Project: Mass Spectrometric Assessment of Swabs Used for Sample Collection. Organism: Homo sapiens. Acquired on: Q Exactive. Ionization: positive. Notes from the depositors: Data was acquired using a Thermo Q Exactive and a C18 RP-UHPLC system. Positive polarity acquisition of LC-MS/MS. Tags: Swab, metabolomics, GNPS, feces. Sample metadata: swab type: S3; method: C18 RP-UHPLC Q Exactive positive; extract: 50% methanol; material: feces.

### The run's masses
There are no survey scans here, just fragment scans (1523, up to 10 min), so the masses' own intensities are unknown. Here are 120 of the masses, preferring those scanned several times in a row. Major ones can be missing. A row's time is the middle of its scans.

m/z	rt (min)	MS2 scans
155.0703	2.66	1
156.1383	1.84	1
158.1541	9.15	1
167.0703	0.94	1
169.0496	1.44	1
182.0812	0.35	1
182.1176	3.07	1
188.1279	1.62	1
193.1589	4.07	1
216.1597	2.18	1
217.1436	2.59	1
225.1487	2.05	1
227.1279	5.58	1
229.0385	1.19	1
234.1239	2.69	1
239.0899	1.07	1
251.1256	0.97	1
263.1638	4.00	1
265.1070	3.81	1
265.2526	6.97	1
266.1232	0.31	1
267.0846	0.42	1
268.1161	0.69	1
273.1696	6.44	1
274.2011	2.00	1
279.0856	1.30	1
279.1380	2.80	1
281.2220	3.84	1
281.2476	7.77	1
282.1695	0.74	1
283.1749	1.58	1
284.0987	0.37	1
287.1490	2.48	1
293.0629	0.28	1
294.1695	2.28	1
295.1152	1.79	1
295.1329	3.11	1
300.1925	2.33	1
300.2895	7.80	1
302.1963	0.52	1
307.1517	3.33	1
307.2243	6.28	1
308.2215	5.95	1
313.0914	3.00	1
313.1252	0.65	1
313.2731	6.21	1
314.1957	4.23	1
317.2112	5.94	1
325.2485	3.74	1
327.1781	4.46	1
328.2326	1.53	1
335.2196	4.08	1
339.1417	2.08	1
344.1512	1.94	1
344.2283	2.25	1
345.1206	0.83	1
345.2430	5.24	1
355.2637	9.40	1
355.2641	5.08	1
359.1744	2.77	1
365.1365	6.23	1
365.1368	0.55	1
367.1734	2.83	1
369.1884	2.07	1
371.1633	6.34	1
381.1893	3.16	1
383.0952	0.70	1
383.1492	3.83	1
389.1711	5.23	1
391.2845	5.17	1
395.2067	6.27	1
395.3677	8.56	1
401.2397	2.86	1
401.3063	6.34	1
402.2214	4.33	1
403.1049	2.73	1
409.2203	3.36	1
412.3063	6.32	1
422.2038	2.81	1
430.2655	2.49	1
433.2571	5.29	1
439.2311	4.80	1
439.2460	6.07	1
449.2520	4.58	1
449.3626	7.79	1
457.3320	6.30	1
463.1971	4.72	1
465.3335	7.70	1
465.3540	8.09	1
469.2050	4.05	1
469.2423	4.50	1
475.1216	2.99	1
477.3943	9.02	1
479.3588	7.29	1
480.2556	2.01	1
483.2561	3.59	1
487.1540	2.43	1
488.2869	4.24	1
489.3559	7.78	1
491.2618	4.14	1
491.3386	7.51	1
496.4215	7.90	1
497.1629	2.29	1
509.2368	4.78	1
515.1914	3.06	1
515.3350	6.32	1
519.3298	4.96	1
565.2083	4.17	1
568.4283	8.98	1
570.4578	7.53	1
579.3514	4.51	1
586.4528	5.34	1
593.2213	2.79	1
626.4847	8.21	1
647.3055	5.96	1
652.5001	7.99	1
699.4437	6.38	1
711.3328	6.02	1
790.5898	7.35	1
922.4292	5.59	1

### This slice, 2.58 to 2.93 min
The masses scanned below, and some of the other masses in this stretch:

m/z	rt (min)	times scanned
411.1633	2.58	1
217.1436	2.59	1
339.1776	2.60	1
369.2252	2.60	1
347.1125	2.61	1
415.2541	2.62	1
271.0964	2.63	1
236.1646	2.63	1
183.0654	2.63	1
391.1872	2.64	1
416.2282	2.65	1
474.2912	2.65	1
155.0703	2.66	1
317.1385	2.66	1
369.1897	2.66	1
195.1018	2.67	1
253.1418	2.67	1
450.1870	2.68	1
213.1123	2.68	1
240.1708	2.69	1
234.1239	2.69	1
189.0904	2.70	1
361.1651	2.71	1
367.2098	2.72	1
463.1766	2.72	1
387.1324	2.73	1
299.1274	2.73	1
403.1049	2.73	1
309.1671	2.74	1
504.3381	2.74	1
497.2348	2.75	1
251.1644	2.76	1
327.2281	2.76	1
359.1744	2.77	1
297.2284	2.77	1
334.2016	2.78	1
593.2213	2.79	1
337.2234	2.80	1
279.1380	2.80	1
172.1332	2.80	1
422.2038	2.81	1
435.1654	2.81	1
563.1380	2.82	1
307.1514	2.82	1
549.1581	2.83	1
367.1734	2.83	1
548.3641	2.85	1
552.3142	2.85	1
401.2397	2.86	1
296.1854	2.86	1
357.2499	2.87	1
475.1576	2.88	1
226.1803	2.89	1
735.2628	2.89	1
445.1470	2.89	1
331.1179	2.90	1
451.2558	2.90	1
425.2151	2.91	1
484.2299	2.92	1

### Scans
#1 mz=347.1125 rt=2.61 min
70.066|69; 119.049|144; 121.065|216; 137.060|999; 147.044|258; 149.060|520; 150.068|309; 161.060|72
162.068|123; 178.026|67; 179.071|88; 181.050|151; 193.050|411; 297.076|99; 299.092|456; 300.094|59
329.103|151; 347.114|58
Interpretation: The ion is C18H19O7+. Estimated probability 1.00.
Structure candidates, most likely first: guaiacylglycerol-beta-vanillic acid ether, COc1cc(C(O)C(CO)Oc2ccc(C(=O)O)cc2OC)ccc1O as [M+H-H2O]+: 0.27 | COc1cc(C2Oc3cc(C=O)cc(OC)c3OC2CO)ccc1O as [M+H]+: 0.05 | COc1cc(C2Oc3c(OC)cc(C(=O)O)cc3C2CO)ccc1O as [M+H]+: 0.05 | other: 0.63
Peak assignments: 347.114 = precursor | 329.103 = C18H17O6+ | 299.092 = C17H15O5+ | 297.076 = C17H13O5+ | 193.050 = C10H9O4+ | 181.050 = C9H9O4+ | 179.071 = C10H11O3+ | 162.068 = C10H10O2+• | 161.060 = C10H9O2+ | 150.068 = C9H10O2+• | 149.060 = C9H9O2+ | 147.044 = C9H7O2+ | 137.060 = C8H9O2+ | 121.065 = C8H9O+ | 119.049 = C8H7O+

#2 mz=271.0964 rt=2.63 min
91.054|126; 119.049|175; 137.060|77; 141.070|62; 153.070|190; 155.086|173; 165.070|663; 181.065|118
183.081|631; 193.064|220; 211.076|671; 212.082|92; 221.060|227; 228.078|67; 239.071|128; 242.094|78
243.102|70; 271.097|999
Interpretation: The ion is C16H15O4+. Estimated probability 1.00. Class: Stilbenes.
Peak assignments: 271.097 = precursor | 243.102 = C15H15O3+ | 242.094 = C15H14O3+• | 239.071 = C15H11O3+ | 228.078 = C14H12O3+• | 221.060 = C15H9O2+ | 211.076 = C14H11O2+ | 193.064 = C14H9O+ | 183.081 = C13H11O+ | 181.065 = C13H9O+ | 165.070 = C13H9+ | 155.086 = C12H11+ | 153.070 = C12H9+ | 141.070 = C11H9+ | 137.060 = C8H9O2+ | 119.049 = C8H7O+ | 91.054 = C7H7+

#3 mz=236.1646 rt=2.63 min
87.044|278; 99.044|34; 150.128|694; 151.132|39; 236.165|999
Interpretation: The ion is C14H22NO2+. Estimated probability 0.99.
Peak assignments: 236.165 = precursor | 150.128 = C10H16N+ | 99.044 = C5H7O2+ | 87.044 = C4H7O2+

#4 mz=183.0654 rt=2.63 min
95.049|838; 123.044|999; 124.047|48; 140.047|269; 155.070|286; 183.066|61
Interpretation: Syringaldehyde, C9H10O4, [M+H]+, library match (level 2). SMILES COc1cc(C=O)cc(OC)c1O. (Benzenoids / Phenols).
Peak assignments: 183.066 = precursor | 155.070 = C8H11O3+ | 140.047 = C7H8O3+• | 123.044 = C7H7O2+ | 95.049 = C6H7O+

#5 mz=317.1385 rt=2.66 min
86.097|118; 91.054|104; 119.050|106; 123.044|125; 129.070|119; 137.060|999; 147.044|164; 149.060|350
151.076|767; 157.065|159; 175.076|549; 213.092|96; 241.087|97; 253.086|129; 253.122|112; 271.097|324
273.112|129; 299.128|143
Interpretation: The ion is best explained as C18H21O5+.
Peak assignments: 299.128 = C18H19O4+ | 273.112 = C16H17O4+ | 271.097 = C16H15O4+ | 253.122 = C17H17O2+ | 253.086 = C16H13O3+ | 241.087 = C15H13O3+ | 213.092 = C14H13O2+ | 175.076 = C11H11O2+ | 157.065 = C11H9O+ | 151.076 = C9H11O2+ | 149.060 = C9H9O2+ | 147.044 = C9H7O2+ | 137.060 = C8H9O2+ | 129.070 = C10H9+ | 123.044 = C7H7O2+ | 119.050 = C8H7O+ | 91.054 = C7H7+

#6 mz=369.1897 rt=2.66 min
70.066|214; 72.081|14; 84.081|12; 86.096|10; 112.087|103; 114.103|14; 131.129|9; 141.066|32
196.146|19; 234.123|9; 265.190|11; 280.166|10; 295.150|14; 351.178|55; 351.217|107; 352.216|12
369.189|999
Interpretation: Small ions: 141.066 C6H9N2O2+, 114.103 C5H12N3+, 112.087 C5H10N3+, 84.081 C5H10N+, 72.081 C4H10N+, 70.066 C4H8N+.

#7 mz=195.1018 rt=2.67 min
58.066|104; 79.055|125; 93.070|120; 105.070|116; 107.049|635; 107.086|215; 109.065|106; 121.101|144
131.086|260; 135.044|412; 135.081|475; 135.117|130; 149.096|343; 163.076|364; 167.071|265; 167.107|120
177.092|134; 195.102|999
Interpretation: The ion is C11H15O3+. Estimated probability 1.00.
Peak assignments: 195.102 = precursor | 177.092 = C11H13O2+ | 167.107 = C10H15O2+ | 167.071 = C9H11O3+ | 163.076 = C10H11O2+ | 149.096 = C10H13O+ | 135.081 = C9H11O+ | 135.044 = C8H7O2+ | 131.086 = C10H11+ | 121.101 = C9H13+ | 109.065 = C7H9O+ | 107.086 = C8H11+ | 107.049 = C7H7O+ | 105.070 = C8H9+ | 93.070 = C7H9+ | 79.055 = C6H7+

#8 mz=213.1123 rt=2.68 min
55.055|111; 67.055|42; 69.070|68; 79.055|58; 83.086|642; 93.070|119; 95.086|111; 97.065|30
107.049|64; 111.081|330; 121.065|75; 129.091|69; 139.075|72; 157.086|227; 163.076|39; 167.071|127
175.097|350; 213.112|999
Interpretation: The ion is C11H17O4+. Estimated probability 0.99.
Peak assignments: 213.112 = precursor | 175.097 = C8H15O4+ | 167.071 = C9H11O3+ | 163.076 = C10H11O2+ | 157.086 = C8H13O3+ | 139.075 = C8H11O2+ | 129.091 = C7H13O2+ | 121.065 = C8H9O+ | 111.081 = C7H11O+ | 107.049 = C7H7O+ | 97.065 = C6H9O+ | 95.086 = C7H11+ | 93.070 = C7H9+ | 83.086 = C6H11+ | 79.055 = C6H7+ | 69.070 = C5H9+ | 67.055 = C5H7+ | 55.055 = C4H7+

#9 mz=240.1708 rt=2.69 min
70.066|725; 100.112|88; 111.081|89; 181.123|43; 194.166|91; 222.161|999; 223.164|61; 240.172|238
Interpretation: Likely formula C12H21N3O2 ([M+H]+, ion C12H22N3O2+). Estimated probability 0.86.
Peak assignments: 240.172 = precursor | 222.161 = C12H20N3O+ | 194.166 = C11H20N3+ | 181.123 = C11H17O2+ | 111.081 = C7H11O+ | 100.112 = C6H14N+ | 70.066 = C4H8N+

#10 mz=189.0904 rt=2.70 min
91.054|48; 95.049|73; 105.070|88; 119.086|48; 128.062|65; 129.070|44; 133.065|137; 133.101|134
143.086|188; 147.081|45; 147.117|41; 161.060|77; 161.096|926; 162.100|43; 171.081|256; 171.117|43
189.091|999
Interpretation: The ion is C12H13O2+. Estimated probability 1.00.
Peak assignments: 189.091 = precursor | 171.081 = C12H11O+ | 161.096 = C11H13O+ | 161.060 = C10H9O2+ | 147.081 = C10H11O+ | 143.086 = C11H11+ | 133.101 = C10H13+ | 133.065 = C9H9O+ | 129.070 = C10H9+ | 119.086 = C9H11+ | 105.070 = C8H9+ | 95.049 = C6H7O+ | 91.054 = C7H7+

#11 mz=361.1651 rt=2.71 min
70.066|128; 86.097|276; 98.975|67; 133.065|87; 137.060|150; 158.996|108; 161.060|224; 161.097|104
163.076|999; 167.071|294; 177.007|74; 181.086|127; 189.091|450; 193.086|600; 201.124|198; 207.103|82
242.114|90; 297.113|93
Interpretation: Small ions: 86.097 C5H12N+, 70.066 C4H8N+.

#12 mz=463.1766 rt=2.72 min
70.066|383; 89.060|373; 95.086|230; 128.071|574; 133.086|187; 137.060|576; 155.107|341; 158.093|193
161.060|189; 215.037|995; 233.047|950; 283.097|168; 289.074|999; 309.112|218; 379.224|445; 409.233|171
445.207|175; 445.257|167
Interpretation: Small ions: 155.107 C9H15O2+, 137.060 C8H9O2+, 133.086 C6H13O3+, 128.071 C6H10NO2+, 95.086 C7H11+, 89.060 C4H9O2+, 70.066 C4H8N+.

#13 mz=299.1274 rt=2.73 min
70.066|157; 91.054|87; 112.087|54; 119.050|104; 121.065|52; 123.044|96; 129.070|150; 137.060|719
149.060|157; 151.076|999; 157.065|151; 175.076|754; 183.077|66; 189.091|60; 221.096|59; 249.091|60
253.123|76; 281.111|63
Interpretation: Formula C18H18O4 ([M+H]+), rings plus double bonds: 10. No structure assigned.
Peak assignments: 253.123 = C17H17O2+ | 249.091 = C17H13O2+ | 221.096 = C16H13O+ | 189.091 = C12H13O2+ | 175.076 = C11H11O2+ | 157.065 = C11H9O+ | 151.076 = C9H11O2+ | 149.060 = C9H9O2+ | 137.060 = C8H9O2+ | 129.070 = C10H9+ | 123.044 = C7H7O2+ | 121.065 = C8H9O+ | 119.050 = C8H7O+ | 91.054 = C7H7+

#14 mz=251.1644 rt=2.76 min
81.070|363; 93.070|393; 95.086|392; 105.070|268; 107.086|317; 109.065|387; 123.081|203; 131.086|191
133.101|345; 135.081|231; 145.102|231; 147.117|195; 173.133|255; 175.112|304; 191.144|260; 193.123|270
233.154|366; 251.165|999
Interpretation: The ion is C15H23O3+. Estimated probability 1.00.
Peak assignments: 251.165 = precursor | 233.154 = C15H21O2+ | 193.123 = C12H17O2+ | 191.144 = C13H19O+ | 175.112 = C12H15O+ | 173.133 = C13H17+ | 147.117 = C11H15+ | 145.102 = C11H13+ | 135.081 = C9H11O+ | 133.101 = C10H13+ | 131.086 = C10H11+ | 123.081 = C8H11O+ | 109.065 = C7H9O+ | 107.086 = C8H11+ | 105.070 = C8H9+ | 95.086 = C7H11+ | 93.070 = C7H9+ | 81.070 = C6H9+

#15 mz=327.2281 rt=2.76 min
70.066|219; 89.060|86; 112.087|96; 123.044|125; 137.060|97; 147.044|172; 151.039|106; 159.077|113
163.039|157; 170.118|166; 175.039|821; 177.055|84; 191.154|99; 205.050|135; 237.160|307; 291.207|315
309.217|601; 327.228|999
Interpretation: Best ion formula, uncertain: C17H31N2O4+. Another ion of the same compound would help confirm this. Estimated probability 0.70.
Peak assignments: 327.228 = precursor | 309.217 = C17H29N2O3+ | 291.207 = C17H27N2O2+ | 237.160 = C13H21N2O2+ | 191.154 = C12H19N2+ | 177.055 = C10H9O3+ | 175.039 = C10H7O3+ | 170.118 = C9H16NO2+ | 163.039 = C9H7O3+ | 159.077 = C6H11N2O3+ | 151.039 = C8H7O3+ | 147.044 = C9H7O2+ | 137.060 = C8H9O2+ | 123.044 = C7H7O2+ | 70.066 = C4H8N+

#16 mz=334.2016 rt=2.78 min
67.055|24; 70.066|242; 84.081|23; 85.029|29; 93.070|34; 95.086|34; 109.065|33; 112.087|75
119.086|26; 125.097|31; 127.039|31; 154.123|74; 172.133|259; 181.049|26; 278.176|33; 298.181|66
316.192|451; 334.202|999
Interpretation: Likely formula C19H27NO4 ([M+H]+, ion C19H28NO4+). Estimated probability 0.91.
Structure candidates for C19H27NO4 [M+H]+, most likely first: Drotebanol, COc1ccc2c(c1OC)C13CCN(C)C(C2)C1(O)CCC(O)C3: 0.41 | Methiosetin, CC(O)C1C(=O)C(=C(O)C2C(C)C=CC3CCCCC32)C(=O)N1C: 0.14 | other: 0.45
Peak assignments: 334.202 = precursor | 316.192 = C19H26NO3+ | 298.181 = C19H24NO2+ | 278.176 = C16H24NO3+ | 181.049 = C9H9O4+ | 172.133 = C9H18NO2+ | 154.123 = C9H16NO+ | 127.039 = C6H7O3+ | 125.097 = C8H13O+ | 119.086 = C9H11+ | 109.065 = C7H9O+ | 95.086 = C7H11+ | 93.070 = C7H9+ | 85.029 = C4H5O2+ | 84.081 = C5H10N+ | 70.066 = C4H8N+ | 67.055 = C5H7+

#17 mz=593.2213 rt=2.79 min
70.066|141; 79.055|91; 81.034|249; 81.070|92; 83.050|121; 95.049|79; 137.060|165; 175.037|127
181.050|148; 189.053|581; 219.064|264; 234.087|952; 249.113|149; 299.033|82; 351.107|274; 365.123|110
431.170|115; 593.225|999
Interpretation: Mass differences fit C6H10O5 to 431.170. Small ions: 95.049 C6H7O+, 83.050 C5H7O+, 81.070 C6H9+, 81.034 C5H5O+, 79.055 C6H7+, 70.066 C4H8N+.

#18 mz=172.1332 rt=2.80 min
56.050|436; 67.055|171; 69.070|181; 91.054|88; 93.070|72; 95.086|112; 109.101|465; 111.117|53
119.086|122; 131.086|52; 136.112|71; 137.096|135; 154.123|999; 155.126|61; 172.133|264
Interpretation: The ion is C9H18NO2+. May be an in-source fragment. Estimated probability 1.00.
Peak assignments: 172.133 = precursor | 154.123 = C9H16NO+ | 137.096 = C9H13O+ | 136.112 = C9H14N+ | 119.086 = C9H11+ | 111.117 = C8H15+ | 109.101 = C8H13+ | 95.086 = C7H11+ | 93.070 = C7H9+ | 91.054 = C7H7+ | 69.070 = C5H9+ | 67.055 = C5H7+ | 56.050 = C3H6N+

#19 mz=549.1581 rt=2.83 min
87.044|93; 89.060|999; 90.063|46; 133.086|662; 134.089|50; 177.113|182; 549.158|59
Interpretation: Likely formula C24H30O13 ([M+Na]+, ion C24H30NaO13+). Estimated probability 0.95. Class: Tannins.
Structure candidates for C24H30O13 [M+Na]+, most likely first: COc1cc(C(=O)OCC2OC(Oc3c(OC)cc(CO)cc3OC)C(O)C(O)C2O)cc(OC)c1O (in silico): 0.17 | COc1cc(C(=O)OCC2OC(Oc3cc(OC)c(OC)c(OC)c3)C(O)C(O)C2O)cc(OC)c1O: 0.05 | other: 0.78
Peak assignments: 549.158 = precursor | 177.113 = C8H17O4+ | 133.086 = C6H13O3+ | 89.060 = C4H9O2+ | 87.044 = C4H7O2+

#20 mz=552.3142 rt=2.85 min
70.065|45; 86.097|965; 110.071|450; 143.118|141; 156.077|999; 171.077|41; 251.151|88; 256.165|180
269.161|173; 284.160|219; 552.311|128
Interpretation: The ion is C25H42N7O7+. Estimated probability 0.99. Class: Polypeptides.
Peak assignments: 552.311 = precursor | 269.161 = C12H21N4O3+ | 256.165 = C12H22N3O3+ | 251.151 = C12H19N4O2+ | 171.077 = C7H11N2O3+ | 156.077 = C6H10N3O2+ | 143.118 = C7H15N2O+ | 110.071 = C5H8N3+ | 86.097 = C5H12N+ | 70.065 = C4H8N+

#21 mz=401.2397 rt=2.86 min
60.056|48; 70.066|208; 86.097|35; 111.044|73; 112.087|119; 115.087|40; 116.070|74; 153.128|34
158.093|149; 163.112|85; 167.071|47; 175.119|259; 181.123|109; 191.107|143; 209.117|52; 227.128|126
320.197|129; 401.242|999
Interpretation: Likely formula C18H32N4O6 ([M+H]+, ion C18H33N4O6+). Estimated probability 0.98. Class: Carboxylic acids and derivatives.
Peak assignments: 401.242 = precursor | 320.197 = C17H26N3O3+ | 227.128 = C12H19O4+ | 209.117 = C12H17O3+ | 191.107 = C12H15O2+ | 181.123 = C11H17O2+ | 175.119 = C6H15N4O2+ | 167.071 = C9H11O3+ | 163.112 = C11H15O+ | 158.093 = C6H12N3O2+ | 153.128 = C10H17O+ | 116.070 = C5H10NO2+ | 115.087 = C5H11N2O+ | 112.087 = C5H10N3+ | 111.044 = C6H7O2+ | 86.097 = C5H12N+ | 70.066 = C4H8N+

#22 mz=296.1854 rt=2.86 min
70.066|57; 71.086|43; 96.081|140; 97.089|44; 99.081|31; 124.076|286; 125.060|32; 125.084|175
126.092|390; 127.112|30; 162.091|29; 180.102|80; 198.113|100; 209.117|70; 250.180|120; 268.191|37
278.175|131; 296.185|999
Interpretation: The ion is C16H26NO4+. Estimated probability 0.99.
Peak assignments: 296.185 = precursor | 278.175 = C16H24NO3+ | 268.191 = C15H26NO3+ | 250.180 = C15H24NO2+ | 209.117 = C12H17O3+ | 198.113 = C10H16NO3+ | 180.102 = C10H14NO2+ | 162.091 = C10H12NO+ | 127.112 = C8H15O+ | 126.092 = C7H12NO+ | 125.060 = C7H9O2+ | 124.076 = C7H10NO+ | 99.081 = C6H11O+ | 96.081 = C6H10N+ | 71.086 = C5H11+ | 70.066 = C4H8N+

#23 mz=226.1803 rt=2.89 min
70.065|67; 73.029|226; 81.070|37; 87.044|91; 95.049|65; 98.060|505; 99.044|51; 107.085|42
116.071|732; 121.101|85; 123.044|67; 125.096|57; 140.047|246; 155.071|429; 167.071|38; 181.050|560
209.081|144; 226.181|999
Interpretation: Best ion formula, uncertain: C13H24NO2+. Estimated probability 0.51.
Peak assignments: 226.181 = precursor | 125.096 = C8H13O+ | 123.044 = C7H7O2+ | 121.101 = C9H13+ | 116.071 = C5H10NO2+ | 107.085 = C8H11+ | 99.044 = C5H7O2+ | 98.060 = C5H8NO+ | 95.049 = C6H7O+ | 87.044 = C4H7O2+ | 81.070 = C6H9+ | 73.029 = C3H5O2+ | 70.065 = C4H8N+

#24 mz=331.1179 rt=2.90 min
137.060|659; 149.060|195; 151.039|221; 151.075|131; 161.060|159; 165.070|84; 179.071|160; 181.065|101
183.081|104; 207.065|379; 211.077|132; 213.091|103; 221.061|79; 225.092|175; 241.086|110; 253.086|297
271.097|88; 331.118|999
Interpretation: Likely formula C18H18O6 ([M+H]+, ion C18H19O6+). Estimated probability 0.75.
Peak assignments: 331.118 = precursor | 271.097 = C16H15O4+ | 253.086 = C16H13O3+ | 241.086 = C15H13O3+ | 225.092 = C15H13O2+ | 221.061 = C15H9O2+ | 213.091 = C14H13O2+ | 211.077 = C14H11O2+ | 207.065 = C11H11O4+ | 183.081 = C13H11O+ | 181.065 = C13H9O+ | 179.071 = C10H11O3+ | 165.070 = C13H9+ | 161.060 = C10H9O2+ | 151.075 = C9H11O2+ | 151.039 = C8H7O3+ | 149.060 = C9H9O2+ | 137.060 = C8H9O2+

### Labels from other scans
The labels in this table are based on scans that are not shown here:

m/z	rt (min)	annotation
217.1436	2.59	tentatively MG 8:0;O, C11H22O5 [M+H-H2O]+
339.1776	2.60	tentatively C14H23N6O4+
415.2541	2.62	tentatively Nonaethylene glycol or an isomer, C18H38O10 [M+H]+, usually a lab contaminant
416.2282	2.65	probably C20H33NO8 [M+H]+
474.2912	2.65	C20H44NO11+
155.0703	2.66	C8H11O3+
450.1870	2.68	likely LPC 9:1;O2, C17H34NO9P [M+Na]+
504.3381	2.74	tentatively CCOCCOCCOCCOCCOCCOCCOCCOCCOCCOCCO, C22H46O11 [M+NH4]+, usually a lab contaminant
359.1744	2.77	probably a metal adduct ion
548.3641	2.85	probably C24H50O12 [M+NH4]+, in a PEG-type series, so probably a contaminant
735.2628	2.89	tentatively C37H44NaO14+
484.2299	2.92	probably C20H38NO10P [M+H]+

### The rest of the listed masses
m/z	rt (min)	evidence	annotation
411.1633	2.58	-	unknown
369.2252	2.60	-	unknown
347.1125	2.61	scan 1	C18H19O7+
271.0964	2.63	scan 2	C16H15O4+
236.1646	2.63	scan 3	C14H22NO2+
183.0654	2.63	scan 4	putatively Syringaldehyde, C9H10O4 [M+H]+
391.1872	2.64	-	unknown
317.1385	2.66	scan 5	C18H21O5+
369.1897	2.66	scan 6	unknown
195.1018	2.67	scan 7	C11H15O3+
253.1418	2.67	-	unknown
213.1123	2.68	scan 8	C11H17O4+
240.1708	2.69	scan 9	probably C12H21N3O2 [M+H]+
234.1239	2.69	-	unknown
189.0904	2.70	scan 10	C12H13O2+
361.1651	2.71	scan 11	unknown
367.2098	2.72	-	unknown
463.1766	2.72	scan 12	unknown
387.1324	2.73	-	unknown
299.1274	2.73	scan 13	probably C18H18O4 [M+H]+
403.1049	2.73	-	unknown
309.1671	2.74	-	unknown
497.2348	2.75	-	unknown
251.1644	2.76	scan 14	C15H23O3+
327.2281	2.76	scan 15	tentatively C17H31N2O4+
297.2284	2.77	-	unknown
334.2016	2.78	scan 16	probably C19H27NO4 [M+H]+
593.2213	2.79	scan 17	unknown
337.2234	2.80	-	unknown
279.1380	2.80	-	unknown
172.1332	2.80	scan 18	C9H18NO2+
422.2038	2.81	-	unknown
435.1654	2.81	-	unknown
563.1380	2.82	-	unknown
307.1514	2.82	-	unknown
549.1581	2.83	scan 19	probably C24H30O13 [M+Na]+
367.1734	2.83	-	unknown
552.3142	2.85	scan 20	C25H42N7O7+
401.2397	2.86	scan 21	probably C18H32N4O6 [M+H]+
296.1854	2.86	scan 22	C16H26NO4+
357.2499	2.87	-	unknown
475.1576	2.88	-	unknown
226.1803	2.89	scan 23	tentatively C13H24NO2+
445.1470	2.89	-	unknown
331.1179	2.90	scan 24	probably C18H18O6 [M+H]+
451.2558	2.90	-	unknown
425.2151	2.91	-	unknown